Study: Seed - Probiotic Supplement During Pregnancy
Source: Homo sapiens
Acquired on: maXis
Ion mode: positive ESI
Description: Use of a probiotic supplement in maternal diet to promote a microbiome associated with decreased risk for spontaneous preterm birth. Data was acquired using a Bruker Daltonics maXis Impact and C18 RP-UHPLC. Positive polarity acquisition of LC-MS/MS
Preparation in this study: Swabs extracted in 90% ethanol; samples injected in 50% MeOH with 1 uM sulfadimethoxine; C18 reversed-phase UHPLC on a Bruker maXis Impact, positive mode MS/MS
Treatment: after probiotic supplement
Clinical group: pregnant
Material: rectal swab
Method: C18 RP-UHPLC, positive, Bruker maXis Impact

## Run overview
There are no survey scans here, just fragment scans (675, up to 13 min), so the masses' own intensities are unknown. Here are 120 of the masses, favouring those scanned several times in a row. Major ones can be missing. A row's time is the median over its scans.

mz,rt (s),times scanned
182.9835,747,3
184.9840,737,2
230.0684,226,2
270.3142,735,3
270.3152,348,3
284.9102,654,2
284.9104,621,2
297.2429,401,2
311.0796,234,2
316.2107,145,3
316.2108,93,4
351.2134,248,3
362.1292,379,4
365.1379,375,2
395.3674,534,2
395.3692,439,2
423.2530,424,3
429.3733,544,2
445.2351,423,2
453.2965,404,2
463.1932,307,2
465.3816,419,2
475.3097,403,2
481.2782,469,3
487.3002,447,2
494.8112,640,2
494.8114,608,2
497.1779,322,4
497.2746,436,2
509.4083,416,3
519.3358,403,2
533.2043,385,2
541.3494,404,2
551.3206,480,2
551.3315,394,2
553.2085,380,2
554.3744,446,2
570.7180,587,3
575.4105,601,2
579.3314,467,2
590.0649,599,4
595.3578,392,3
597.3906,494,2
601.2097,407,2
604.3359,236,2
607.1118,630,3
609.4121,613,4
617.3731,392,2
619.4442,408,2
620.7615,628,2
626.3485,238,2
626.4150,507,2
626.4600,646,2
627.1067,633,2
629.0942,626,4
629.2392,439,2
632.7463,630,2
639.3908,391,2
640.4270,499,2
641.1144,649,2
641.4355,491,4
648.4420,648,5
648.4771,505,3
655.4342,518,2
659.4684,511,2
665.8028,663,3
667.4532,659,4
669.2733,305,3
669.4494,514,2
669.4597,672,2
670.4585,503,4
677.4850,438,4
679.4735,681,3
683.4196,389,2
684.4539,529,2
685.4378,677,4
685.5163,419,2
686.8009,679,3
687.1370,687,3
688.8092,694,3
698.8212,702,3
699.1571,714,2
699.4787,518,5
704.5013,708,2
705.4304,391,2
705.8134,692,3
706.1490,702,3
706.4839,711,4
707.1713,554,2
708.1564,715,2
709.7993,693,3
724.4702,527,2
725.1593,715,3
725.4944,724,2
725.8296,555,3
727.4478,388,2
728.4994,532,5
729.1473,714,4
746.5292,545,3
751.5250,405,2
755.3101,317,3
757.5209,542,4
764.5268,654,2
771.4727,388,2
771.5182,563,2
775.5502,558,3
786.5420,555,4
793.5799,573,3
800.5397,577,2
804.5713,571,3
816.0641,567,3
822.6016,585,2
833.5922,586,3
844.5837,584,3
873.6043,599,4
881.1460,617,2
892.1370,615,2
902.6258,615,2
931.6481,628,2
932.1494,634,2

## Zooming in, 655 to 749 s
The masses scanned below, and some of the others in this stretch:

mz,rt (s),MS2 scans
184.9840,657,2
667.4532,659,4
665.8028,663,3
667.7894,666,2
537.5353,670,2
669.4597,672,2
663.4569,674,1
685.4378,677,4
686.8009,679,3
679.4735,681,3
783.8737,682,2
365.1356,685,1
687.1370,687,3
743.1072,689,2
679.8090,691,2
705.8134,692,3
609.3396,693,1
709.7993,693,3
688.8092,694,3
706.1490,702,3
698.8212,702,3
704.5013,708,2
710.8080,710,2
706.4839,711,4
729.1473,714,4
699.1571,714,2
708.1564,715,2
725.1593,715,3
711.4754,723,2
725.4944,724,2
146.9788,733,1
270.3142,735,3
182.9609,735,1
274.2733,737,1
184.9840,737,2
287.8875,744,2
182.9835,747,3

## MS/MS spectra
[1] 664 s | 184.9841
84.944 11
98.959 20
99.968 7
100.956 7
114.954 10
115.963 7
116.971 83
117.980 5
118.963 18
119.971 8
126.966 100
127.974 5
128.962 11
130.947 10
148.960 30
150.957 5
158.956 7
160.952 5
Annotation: Reads as inorganic or metal-containing ion. Estimated probability 0.80.

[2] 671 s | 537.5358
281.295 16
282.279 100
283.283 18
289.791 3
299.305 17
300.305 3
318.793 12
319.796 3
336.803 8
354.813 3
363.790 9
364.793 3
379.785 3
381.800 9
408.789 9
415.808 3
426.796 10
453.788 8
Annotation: [M+H]+ of C34H68N2O2; a weak lead is N-[2-(hexadecanoylamino)ethyl]hexadecanamide, CCCCCCCCCCCCCCCC(=O)NCCNC(=O)CCCCCCCCCCCCCCC or something close to it. Estimated probability 0.68. Class: Fatty Acyls.
Fragment ions: 299.305: C18H39N2O+ | 282.279: C18H36NO+ | 281.295: C18H37N2+

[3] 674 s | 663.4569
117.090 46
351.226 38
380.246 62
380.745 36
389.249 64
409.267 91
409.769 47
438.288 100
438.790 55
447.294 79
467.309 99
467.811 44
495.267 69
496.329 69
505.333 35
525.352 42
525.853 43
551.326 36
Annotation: Ion C42H64O4P+, likely [M+H]+ of C42H63O4P; structure open. A better scan would help confirm this. Estimated probability 0.76.
Possible structures for C42H63O4P [M+H]+ (probability): Tris(2,4-di-tert-butylphenyl)phosphate, CC(C)(C)c1ccc(OP(=O)(Oc2ccc(C(C)(C)C)cc2C(C)(C)C)Oc2ccc(C(C)(C)C)cc2C(C)(C)C)c(C(C)(C)C)c1 (0.35) | tris(2,6-ditert-butylphenyl) phosphate, CC(C)(C)c1cccc(C(C)(C)C)c1OP(=O)(Oc1c(C(C)(C)C)cccc1C(C)(C)C)Oc1c(C(C)(C)C)cccc1C(C)(C)C (0.06) | none of these (0.59)
Fragment ions: 551.326: C34H48O4P+ | 525.352: C33H50O3P+ | 495.267: C30H40O4P+

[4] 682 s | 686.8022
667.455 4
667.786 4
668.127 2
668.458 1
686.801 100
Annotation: Reads as inorganic or metal-containing ion. A better scan would help confirm this. Estimated probability 0.74.

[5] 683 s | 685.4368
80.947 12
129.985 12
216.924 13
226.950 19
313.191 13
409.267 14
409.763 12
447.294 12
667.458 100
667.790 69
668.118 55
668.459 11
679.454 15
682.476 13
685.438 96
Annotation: Elutes with scan 3, and the two masses fit one molecule, C42H63O4P, as [M+H]+ there and [M+Na]+ here. The ion is then C42H63NaO4P+.

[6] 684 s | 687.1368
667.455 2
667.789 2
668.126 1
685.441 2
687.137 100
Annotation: Reads as inorganic or metal-containing ion. A better scan would help confirm this. Estimated probability 0.70.

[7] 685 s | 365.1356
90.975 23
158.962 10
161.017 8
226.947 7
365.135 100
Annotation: Best ion formula, uncertain: C20H22NaO5+. A better scan would help confirm this.

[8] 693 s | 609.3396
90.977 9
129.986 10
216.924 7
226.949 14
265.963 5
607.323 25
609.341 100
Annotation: Best ion formula, uncertain: C34H50NaO8+. A better scan would help confirm this.

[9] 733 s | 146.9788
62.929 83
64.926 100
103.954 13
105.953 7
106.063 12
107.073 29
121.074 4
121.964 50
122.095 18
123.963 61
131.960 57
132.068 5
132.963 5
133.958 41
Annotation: Reads as inorganic or metal-containing ion. Estimated probability 0.80.

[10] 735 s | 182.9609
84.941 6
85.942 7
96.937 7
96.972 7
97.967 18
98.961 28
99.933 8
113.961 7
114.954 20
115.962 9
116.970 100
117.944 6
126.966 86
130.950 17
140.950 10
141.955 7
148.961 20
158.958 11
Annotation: Reads as inorganic or metal-containing ion. Estimated probability 0.80.

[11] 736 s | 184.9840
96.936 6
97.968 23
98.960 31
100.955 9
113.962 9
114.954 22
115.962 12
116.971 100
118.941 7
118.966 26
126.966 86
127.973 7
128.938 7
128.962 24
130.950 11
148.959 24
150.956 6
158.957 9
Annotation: Reads as inorganic or metal-containing ion. Estimated probability 0.80.

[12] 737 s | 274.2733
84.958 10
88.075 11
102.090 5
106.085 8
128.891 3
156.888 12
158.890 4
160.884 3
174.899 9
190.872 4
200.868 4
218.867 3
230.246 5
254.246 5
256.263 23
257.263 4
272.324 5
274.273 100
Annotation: The ion is C16H36NO2+.

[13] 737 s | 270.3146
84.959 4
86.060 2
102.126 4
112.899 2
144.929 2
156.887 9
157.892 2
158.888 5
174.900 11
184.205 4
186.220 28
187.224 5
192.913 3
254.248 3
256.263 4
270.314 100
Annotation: Best ion formula, uncertain: C18H40N+.

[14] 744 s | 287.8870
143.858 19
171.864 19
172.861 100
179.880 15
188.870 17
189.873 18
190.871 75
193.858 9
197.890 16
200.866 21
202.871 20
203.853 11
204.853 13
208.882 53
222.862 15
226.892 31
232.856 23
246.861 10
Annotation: Reads as inorganic or metal-containing ion. Estimated probability 0.80.

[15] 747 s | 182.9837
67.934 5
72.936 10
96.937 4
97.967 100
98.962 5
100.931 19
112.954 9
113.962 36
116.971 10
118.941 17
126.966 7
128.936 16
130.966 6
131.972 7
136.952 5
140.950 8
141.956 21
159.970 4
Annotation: Reads as inorganic or metal-containing ion. Estimated probability 0.80.

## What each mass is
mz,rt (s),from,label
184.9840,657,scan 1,probably an inorganic or metal-containing ion
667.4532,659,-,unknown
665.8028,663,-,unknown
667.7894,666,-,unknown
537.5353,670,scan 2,"tentatively N-[2-(hexadecanoylamino)ethyl]hexadecanamide or an isomer, C34H68N2O2 [M+H]+, usually a lab contaminant"
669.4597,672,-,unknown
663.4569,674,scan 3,probably C42H63O4P [M+H]+
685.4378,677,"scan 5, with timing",probably [M+Na]+ of the molecule that gives 663.4569 (C42H63O4P)
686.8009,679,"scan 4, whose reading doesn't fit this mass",unknown
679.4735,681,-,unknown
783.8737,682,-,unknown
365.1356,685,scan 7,tentatively C20H22NaO5+
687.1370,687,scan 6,probably an inorganic or metal-containing ion
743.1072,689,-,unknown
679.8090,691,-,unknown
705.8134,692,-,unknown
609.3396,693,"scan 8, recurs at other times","tentatively C34H50NaO8+ (perhaps background, or a peak's tail)"
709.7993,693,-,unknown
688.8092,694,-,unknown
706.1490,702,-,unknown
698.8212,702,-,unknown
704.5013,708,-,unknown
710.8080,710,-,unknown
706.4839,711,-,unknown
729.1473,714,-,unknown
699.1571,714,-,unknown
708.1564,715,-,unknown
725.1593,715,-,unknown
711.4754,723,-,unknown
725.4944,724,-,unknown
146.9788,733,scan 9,probably an inorganic or metal-containing ion
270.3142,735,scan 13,tentatively C18H40N+
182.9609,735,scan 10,probably an inorganic or metal-containing ion
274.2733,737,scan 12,probably C16H36NO2+
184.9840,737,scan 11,probably an inorganic or metal-containing ion
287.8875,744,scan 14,probably an inorganic or metal-containing ion
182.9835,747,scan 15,probably an inorganic or metal-containing ion

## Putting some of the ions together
- At 674 s, 2 masses probably come from one molecule, C42H63O4P: 663.4569 [M+H]+ and 685.4378 [M+Na]+.